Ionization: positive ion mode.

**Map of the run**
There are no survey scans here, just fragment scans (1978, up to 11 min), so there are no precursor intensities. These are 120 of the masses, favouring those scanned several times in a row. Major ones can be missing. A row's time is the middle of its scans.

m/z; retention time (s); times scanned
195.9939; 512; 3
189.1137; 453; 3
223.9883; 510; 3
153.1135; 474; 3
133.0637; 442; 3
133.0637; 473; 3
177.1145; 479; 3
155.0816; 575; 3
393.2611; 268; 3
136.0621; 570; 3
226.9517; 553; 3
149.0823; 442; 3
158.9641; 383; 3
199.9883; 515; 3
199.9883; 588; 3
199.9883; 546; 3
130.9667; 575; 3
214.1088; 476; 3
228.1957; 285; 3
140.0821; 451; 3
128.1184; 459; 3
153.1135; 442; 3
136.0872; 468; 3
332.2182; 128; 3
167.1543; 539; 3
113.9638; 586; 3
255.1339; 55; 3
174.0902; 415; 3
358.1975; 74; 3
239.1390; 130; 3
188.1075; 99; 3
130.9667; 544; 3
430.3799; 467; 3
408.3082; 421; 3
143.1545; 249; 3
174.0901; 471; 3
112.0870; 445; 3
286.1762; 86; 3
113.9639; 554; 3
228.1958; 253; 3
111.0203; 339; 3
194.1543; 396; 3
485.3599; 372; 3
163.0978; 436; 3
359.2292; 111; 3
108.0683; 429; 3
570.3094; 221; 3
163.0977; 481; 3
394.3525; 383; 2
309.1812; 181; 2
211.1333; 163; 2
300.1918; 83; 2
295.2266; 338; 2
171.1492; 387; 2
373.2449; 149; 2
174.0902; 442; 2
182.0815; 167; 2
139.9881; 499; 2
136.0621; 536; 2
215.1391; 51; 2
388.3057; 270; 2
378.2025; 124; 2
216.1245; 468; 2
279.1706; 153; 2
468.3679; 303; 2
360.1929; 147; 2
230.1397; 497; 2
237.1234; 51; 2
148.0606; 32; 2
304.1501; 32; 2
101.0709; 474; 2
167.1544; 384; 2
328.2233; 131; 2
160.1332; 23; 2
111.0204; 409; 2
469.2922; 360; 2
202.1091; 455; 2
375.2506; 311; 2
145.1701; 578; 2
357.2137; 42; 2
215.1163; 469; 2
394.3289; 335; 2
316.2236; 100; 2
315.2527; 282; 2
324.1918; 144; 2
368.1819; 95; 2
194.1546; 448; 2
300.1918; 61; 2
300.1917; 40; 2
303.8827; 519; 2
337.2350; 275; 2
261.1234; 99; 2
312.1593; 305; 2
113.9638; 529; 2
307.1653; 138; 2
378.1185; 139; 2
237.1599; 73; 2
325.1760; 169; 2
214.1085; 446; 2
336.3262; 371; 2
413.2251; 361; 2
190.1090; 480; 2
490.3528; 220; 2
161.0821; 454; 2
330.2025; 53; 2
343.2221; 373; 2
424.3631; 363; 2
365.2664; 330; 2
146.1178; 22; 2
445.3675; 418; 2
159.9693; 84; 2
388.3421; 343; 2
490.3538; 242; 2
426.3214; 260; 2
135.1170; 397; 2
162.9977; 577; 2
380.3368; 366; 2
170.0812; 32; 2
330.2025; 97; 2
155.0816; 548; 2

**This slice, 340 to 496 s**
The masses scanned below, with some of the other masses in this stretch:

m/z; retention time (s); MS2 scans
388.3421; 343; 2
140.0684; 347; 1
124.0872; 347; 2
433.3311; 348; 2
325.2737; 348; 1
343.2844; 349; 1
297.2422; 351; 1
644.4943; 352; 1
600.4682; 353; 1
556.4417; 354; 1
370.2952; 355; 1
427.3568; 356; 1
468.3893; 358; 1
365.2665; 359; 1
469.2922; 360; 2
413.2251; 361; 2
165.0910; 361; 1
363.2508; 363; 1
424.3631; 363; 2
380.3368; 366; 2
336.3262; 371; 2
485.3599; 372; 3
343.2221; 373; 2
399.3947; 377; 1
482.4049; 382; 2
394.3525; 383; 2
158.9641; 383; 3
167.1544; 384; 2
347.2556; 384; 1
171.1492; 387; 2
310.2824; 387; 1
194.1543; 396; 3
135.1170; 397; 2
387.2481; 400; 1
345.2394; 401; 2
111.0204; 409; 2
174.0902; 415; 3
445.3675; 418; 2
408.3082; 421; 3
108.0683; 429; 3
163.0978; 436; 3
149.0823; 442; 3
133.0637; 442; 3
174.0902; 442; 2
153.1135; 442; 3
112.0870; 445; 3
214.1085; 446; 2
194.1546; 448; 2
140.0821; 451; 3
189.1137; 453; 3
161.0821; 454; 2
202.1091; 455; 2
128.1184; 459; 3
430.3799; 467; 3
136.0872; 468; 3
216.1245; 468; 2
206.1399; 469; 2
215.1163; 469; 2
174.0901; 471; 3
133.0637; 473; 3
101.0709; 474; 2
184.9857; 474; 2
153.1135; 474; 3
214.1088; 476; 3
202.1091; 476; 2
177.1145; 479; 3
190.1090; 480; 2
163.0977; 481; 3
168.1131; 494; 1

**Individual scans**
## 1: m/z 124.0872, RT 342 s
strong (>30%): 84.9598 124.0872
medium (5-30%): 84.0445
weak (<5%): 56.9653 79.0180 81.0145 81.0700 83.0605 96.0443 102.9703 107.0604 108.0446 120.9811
Tentative composition C6H10N3+. The call may need more than this one scan.

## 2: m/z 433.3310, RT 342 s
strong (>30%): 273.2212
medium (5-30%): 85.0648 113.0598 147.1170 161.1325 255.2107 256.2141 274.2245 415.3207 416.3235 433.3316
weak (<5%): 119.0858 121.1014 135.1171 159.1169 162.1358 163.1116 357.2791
[M+H]+ of C27H44O4; a weak lead is Barbourgenin, CC1C2C(CC3C4CCC5CC(O)CCC5(C)C4CCC32C)OC12CCC(CO)CO2 or something close to it. (p = 0.50).
Fragment ions: 433.3316 C27H45O4+ precursor; 415.3207 C27H43O3+ (loss of H2O); 357.2791 C24H37O2+ (loss of C3H8O2); 273.2212 C19H29O+ (loss of C8H16O3); 255.2107 C19H27+ (loss of C8H18O4); 161.1325 C12H17+; 147.1170 C11H15+; 113.0598 C6H9O2+; 85.0648 C5H9O+

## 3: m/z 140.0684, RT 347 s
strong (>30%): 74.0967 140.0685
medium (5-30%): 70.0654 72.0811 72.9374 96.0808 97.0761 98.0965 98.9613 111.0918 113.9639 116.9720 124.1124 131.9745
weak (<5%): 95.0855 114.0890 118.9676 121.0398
Low-mass fragments fit 72.0811 C4H10N+, 70.0654 C4H8N+. Commonly read as 70.0654 (proline immonium), though other structures fit.

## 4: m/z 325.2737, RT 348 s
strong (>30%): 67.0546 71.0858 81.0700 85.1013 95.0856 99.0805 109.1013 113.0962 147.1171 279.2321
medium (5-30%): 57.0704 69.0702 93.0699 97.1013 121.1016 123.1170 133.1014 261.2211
C20H37O3+; most likely C20H36O3 as [M+H]+. No structure assigned. (p = 0.92). Class: Fatty Acyls.
Fragment ions: 279.2321 C18H31O2+ (loss of C2H6O); 261.2211 C18H29O+; 147.1171 C11H15+; 133.1014 C10H13+; 123.1170 C9H15+; 121.1016 C9H13+; 113.0962 C7H13O+; 109.1013 C8H13+; 99.0805 C6H11O+; 97.1013 C7H13+; 95.0856 C7H11+; 93.0699 C7H9+; 85.1013 C6H13+; 81.0700 C6H9+; 71.0858 C5H11+; 69.0702 C5H9+; 67.0546 C5H7+; 57.0704 C4H9+

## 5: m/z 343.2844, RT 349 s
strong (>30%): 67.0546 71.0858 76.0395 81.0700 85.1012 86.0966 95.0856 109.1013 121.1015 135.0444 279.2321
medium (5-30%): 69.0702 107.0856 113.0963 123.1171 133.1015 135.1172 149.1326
Low-mass fragments fit 135.1172 C10H15+, 133.1015 C10H13+, 123.1171 C9H15+, 121.1015 C9H13+, 113.0963 C7H13O+, 109.1013 C8H13+, 107.0856 C8H11+, 95.0856 C7H11+, 86.0966 C5H12N+, 85.1012 C6H13+, 81.0700 C6H9+, 76.0395 C2H6NO2+, 71.0858 C5H11+, 69.0702 C5H9+, 67.0546 C5H7+. Commonly read as 86.0966 (leucine or isoleucine immonium), though other structures fit.

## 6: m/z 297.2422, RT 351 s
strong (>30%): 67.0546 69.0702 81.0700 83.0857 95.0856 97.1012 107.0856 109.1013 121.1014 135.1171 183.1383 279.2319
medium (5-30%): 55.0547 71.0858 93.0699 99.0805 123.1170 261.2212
A weak lead: FA 18:1;O2, C18H34O4, [M+H-H2O]+. (p = 0.54).
Fragment ions: 279.2319 C18H31O2+ (loss of H2O); 261.2212 C18H29O+ (loss of 2 H2O); 183.1383 C11H19O2+ (loss of C7H14O); 135.1171 C10H15+ (loss of C8H18O3); 123.1170 C9H15+ (loss of C9H18O3); 121.1014 C9H13+ (loss of C9H20O3); 109.1013 C8H13+ (loss of C10H20O3); 107.0856 C8H11+ (loss of C10H22O3); 99.0805 C6H11O+ (loss of C12H22O2); 97.1012 C7H13+; 95.0856 C7H11+; 93.0699 C7H9+; 83.0857 C6H11+; 81.0700 C6H9+; 71.0858 C5H11+; 69.0702 C5H9+; 67.0546 C5H7+; 55.0547 C4H7+

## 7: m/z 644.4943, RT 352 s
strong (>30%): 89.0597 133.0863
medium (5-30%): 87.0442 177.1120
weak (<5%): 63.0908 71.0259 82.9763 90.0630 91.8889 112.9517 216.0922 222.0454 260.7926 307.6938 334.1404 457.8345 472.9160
C32H70NO11+; most likely C32H66O11 as [M+NH4]+. No structure assigned. (p = 0.86).
Chance of each structure for C32H66O11 [M+NH4]+: CCCCCCCCCCCCOCCOCCOCCOCCOCCOCCOCCOCCOCCOCCO (37%); CC(C)CC(C)CC(CC(C)C)OCCOCCOCCOCCOCCOCCOCCOCCOCCOCCO (6%); CCCCCCCCCCC(C)OCCOCCOCCOCCOCCOCCOCCOCCOCCOCCO (in silico) (4%); other (53%)
Fragment ions: 177.1120 C8H17O4+; 133.0863 C6H13O3+; 89.0597 C4H9O2+; 87.0442 C4H7O2+

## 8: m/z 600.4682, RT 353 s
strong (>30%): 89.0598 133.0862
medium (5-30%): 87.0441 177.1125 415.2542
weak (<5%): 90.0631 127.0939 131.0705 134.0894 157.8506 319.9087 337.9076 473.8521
Likely Polidocanol, CCCCCCCCCCCCOCCOCCOCCOCCOCCOCCOCCOCCOCCO or a close isomer (C30H62O10, [M+NH4]+). (p = 0.85). Class: Organooxygen compounds.
Fragment ions: 415.2542 C18H39O10+ (loss of C12H27N); 177.1125 C8H17O4+; 133.0862 C6H13O3+; 89.0598 C4H9O2+; 87.0441 C4H7O2+

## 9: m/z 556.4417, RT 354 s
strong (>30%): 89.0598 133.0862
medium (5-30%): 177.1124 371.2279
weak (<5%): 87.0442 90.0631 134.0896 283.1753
Likely Octaethylene glycol monododecyl ether, CCCCCCCCCCCCOCCOCCOCCOCCOCCOCCOCCOCCO or a close isomer (C28H58O9, [M+NH4]+). (p = 0.74). Class: Organooxygen compounds.
Fragment ions: 371.2279 C16H35O9+ (loss of C12H27N); 177.1124 C8H17O4+; 133.0862 C6H13O3+; 89.0598 C4H9O2+; 87.0442 C4H7O2+

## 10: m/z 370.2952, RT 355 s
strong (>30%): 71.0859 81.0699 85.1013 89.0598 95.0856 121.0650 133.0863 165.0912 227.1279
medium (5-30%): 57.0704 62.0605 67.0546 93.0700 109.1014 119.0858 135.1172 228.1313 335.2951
C21H40NO4+; most likely C21H36O4 as [M+NH4]+. No structure assigned. This scan alone may not settle the call. (p = 0.88).
Fragment ions: 227.1279 C12H19O4+ (loss of C9H21N); 165.0912 C10H13O2+; 135.1172 C10H15+; 121.0650 C8H9O+; 119.0858 C9H11+; 109.1014 C8H13+; 95.0856 C7H11+; 93.0700 C7H9+; 85.1013 C6H13+; 81.0699 C6H9+; 71.0859 C5H11+; 67.0546 C5H7+; 57.0704 C4H9+

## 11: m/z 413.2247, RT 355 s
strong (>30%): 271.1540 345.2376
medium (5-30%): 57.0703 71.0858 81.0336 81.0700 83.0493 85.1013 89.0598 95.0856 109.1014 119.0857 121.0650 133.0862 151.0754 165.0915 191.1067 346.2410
Low-mass fragments fit 165.0915 C10H13O2+, 133.0862 C6H13O3+, 121.0650 C8H9O+, 119.0857 C9H11+, 109.1014 C8H13+, 95.0856 C7H11+, 89.0598 C4H9O2+, 85.1013 C6H13+, 83.0493 C5H7O+, 81.0700 C6H9+, 81.0336 C5H5O+, 71.0858 C5H11+, 57.0703 C4H9+.

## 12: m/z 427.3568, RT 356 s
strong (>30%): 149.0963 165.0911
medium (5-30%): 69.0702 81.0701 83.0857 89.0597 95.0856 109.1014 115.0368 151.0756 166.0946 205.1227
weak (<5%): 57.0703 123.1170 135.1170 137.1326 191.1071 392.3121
C29H47O2+; most likely C29H46O2 as [M+H]+. No structure assigned. (p = 0.78). Class: Prenol lipids.
Chance of each structure for C29H46O2 [M+H]+: CC(C)=CCCC(C)=CCCC(C)CCCC1(C)CCc2c(C)c(O)c(C)c(C)c2O1 (49%); other (51%)
Fragment ions: 205.1227 C13H17O2+; 191.1071 C12H15O2+; 165.0911 C10H13O2+; 151.0756 C9H11O2+; 149.0963 C10H13O+; 137.1326 C10H17+; 135.1170 C10H15+; 123.1170 C9H15+; 109.1014 C8H13+; 95.0856 C7H11+; 83.0857 C6H11+; 81.0701 C6H9+; 69.0702 C5H9+; 57.0703 C4H9+

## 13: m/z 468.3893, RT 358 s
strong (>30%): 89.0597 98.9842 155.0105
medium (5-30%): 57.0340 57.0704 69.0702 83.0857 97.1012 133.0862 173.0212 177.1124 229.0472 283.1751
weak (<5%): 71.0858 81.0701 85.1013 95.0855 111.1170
C24H54NO7+; most likely C24H50O7 as [M+NH4]+. No structure assigned. Some main peaks are unassigned, so the spectrum may be mixed.

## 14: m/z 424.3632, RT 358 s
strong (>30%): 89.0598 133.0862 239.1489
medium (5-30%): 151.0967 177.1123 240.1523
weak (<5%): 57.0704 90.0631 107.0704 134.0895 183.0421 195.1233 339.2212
Likely Laureth-5, CCCCCCCCCCCCOCCOCCOCCOCCOCCO or a close isomer (C22H46O6, [M+NH4]+). (p = 0.78). Class: Organooxygen compounds.
Chance of each structure for C22H46O6 [M+NH4]+: Laureth-5, CCCCCCCCCCCCOCCOCCOCCOCCOCCO (49%); CCCCCCCCCCC(C)OCCOCCOCCOCCOCCO (17%); CCCCCCCCCC(CC)OCCOCCOCCOCCOCCO (9%); CCCCCCCC(CCCC)OCCOCCOCCOCCOCCO (4%); other (21%)
Fragment ions: 239.1489 C10H23O6+ (loss of C12H27N); 195.1233 C8H19O5+; 151.0967 C6H15O4+

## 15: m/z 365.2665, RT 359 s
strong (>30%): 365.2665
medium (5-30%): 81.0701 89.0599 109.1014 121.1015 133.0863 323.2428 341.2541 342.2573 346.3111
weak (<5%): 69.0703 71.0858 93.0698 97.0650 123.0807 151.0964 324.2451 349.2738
Tentative composition C20H38NaO4+. This scan alone may not settle the call.

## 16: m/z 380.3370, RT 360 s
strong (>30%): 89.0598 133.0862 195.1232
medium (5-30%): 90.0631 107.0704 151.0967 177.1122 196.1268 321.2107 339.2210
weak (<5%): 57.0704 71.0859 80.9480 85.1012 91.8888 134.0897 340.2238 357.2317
[M+NH4]+ of C20H42O5; a weak lead is 3,6,9,12-Tetraoxatetracosan-1-ol, CCCCCCCCCCCCOCCOCCOCCOCCO or something close to it. (p = 0.69). Class: Organooxygen compounds.
Fragment ions: 195.1232 C8H19O5+ (loss of C12H27N); 151.0967 C6H15O4+; 107.0704 C4H11O3+

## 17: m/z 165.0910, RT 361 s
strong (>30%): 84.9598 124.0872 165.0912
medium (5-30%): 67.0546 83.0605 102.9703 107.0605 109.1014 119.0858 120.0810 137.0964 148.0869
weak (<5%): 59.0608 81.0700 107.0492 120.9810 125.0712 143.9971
Losses from the precursor: CO to 137.0964. Low-mass fragments fit 148.0869 C8H10N3+, 137.0964 C9H13O+, 124.0872 C6H10N3+, 120.0810 C8H10N+, 119.0858 C9H11+, 109.1014 C8H13+, 107.0605 C6H7N2+, 67.0546 C5H7+. Commonly read as 120.0810 (phenylalanine immonium), though other structures fit.

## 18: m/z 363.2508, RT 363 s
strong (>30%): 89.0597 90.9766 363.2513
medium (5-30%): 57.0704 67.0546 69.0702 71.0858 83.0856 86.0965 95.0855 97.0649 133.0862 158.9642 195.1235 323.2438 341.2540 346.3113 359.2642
Low-mass fragments fit 133.0862 C6H13O3+, 97.0649 C6H9O+, 95.0855 C7H11+, 89.0597 C4H9O2+, 86.0965 C5H12N+, 83.0856 C6H11+, 71.0858 C5H11+, 69.0702 C5H9+, 67.0546 C5H7+, 57.0704 C4H9+. Commonly read as 133.0862 (polyethylene glycol unit), 89.0597 (polyethylene glycol unit), 86.0965 (leucine or isoleucine immonium), though other structures fit.

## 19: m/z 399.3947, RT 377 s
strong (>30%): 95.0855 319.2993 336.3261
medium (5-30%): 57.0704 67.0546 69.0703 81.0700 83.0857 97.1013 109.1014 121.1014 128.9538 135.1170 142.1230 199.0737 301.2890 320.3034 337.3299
Tentative formulas, best first: C24H51N2O2+ 0.14. Low-mass fragments fit 142.1230 C8H16NO+, 135.1170 C10H15+, 121.1014 C9H13+, 109.1014 C8H13+, 97.1013 C7H13+, 95.0855 C7H11+, 83.0857 C6H11+, 81.0700 C6H9+, 69.0703 C5H9+, 67.0546 C5H7+, 57.0704 C4H9+.

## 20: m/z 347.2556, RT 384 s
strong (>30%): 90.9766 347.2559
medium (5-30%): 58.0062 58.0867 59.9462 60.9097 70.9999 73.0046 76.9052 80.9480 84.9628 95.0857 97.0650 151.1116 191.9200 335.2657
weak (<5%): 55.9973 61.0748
Tentative composition C20H36NaO3+. Another ion of the same compound would help confirm this.

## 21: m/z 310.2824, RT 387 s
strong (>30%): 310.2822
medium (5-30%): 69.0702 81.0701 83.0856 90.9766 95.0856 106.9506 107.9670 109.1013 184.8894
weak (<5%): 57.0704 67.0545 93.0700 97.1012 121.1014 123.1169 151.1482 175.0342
Tentative composition C20H37O2+. The selected precursor is its M+1 isotope peak. (p = 0.77)

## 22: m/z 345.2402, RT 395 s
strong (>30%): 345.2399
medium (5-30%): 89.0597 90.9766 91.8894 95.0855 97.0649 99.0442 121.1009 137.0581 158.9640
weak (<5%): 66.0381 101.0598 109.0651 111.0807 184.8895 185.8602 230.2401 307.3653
Tentative composition C20H34NaO3+. Another ion of the same compound would help confirm this.

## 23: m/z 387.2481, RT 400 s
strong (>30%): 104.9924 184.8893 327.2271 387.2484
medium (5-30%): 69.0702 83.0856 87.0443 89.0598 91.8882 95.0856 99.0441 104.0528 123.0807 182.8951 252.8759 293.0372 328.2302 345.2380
Losses from the precursor: C2H2O to 345.2380, C2H4O2 to 327.2271. Low-mass fragments fit 123.0807 C8H11O+, 99.0441 C5H7O2+, 95.0856 C7H11+, 89.0598 C4H9O2+, 87.0443 C4H7O2+, 83.0856 C6H11+, 69.0702 C5H9+.

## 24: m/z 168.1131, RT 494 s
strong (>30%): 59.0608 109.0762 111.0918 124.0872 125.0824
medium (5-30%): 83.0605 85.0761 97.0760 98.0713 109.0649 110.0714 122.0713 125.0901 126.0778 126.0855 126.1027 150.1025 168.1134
Ion formula C8H14N3O+; adduct and structure open. (p = 0.99).
Fragment ions: 168.1134 C8H14N3O+ precursor; 150.1025 C8H12N3+ (loss of H2O); 126.1027 C6H12N3+ (loss of C2H2O); 124.0872 C6H10N3+ (loss of C2H4O); 122.0713 C6H8N3+ (loss of C2H6O); 111.0918 C6H11N2+ (loss of C2H3NO); 110.0714 C5H8N3+ (loss of C3H6O); 109.0762 C6H9N2+ (loss of C2H5NO); 109.0649 C7H9O+ (loss of CH5N3); 98.0713 C4H8N3+ (loss of C4H6O); 97.0760 C5H9N2+ (loss of C3H5NO); 85.0761 C4H9N2+ (loss of C4H5NO); 83.0605 C4H7N2+ (loss of C4H7NO); 59.0608 C2H7N2+ (loss of C6H7NO)

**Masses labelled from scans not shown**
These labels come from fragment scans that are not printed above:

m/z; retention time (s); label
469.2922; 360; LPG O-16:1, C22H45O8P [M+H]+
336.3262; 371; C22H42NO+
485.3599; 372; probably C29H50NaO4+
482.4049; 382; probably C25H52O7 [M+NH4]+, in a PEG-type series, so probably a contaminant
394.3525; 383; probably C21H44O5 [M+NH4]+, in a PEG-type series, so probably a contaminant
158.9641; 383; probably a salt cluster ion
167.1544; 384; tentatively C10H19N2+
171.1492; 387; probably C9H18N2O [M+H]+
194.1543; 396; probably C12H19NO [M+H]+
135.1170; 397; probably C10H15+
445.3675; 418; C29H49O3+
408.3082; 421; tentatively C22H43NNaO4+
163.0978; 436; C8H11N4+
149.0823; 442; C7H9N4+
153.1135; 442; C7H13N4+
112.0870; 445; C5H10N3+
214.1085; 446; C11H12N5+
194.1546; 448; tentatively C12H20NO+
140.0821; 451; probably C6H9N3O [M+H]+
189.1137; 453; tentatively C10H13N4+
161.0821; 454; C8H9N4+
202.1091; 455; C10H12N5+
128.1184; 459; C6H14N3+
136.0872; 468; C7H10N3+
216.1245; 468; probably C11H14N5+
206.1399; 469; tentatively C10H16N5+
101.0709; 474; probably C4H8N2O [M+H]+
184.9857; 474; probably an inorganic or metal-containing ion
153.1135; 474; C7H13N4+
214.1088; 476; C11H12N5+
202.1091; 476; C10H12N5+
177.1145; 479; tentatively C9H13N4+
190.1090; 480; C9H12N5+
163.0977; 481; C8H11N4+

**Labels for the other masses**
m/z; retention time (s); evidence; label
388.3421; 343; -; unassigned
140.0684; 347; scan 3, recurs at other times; unassigned (perhaps background, or a peak's tail)
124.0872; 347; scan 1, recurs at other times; tentatively C6H10N3+ (perhaps background, or a peak's tail)
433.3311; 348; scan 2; tentatively Barbourgenin or an isomer, C27H44O4 [M+H]+
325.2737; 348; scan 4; probably C20H36O3 [M+H]+
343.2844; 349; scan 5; unassigned
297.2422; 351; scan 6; tentatively FA 18:1;O2, C18H34O4 [M+H-H2O]+
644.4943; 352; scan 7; probably C32H66O11 [M+NH4]+, in a PEG-type series, so probably a contaminant
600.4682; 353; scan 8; likely Polidocanol or an isomer, C30H62O10 [M+NH4]+, usually a lab contaminant
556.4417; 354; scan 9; likely Octaethylene glycol monododecyl ether or an isomer, C28H58O9 [M+NH4]+, usually a lab contaminant
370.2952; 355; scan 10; probably C21H36O4 [M+NH4]+
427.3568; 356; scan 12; probably C29H46O2 [M+H]+
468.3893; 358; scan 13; probably C24H50O7 [M+NH4]+ (the spectrum may be mixed), in a PEG-type series, so probably a contaminant
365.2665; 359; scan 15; tentatively C20H38NaO4+
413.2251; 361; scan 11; unassigned
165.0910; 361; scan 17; unassigned
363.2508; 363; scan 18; unassigned
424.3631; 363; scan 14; likely Laureth-5 or an isomer, C22H46O6 [M+NH4]+, usually a lab contaminant
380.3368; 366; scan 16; tentatively 3,6,9,12-Tetraoxatetracosan-1-ol or an isomer, C20H42O5 [M+NH4]+, usually a lab contaminant
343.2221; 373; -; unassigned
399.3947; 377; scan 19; unassigned
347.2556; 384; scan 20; tentatively C20H36NaO3+
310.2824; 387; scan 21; perhaps an isotope peak of C20H37O2+
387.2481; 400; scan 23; unassigned
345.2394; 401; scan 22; tentatively C20H34NaO3+
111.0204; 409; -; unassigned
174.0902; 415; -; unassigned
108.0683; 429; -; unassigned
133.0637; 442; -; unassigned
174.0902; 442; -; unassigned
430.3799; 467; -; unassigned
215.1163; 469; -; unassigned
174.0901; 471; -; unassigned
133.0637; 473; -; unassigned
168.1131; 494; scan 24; C8H14N3O+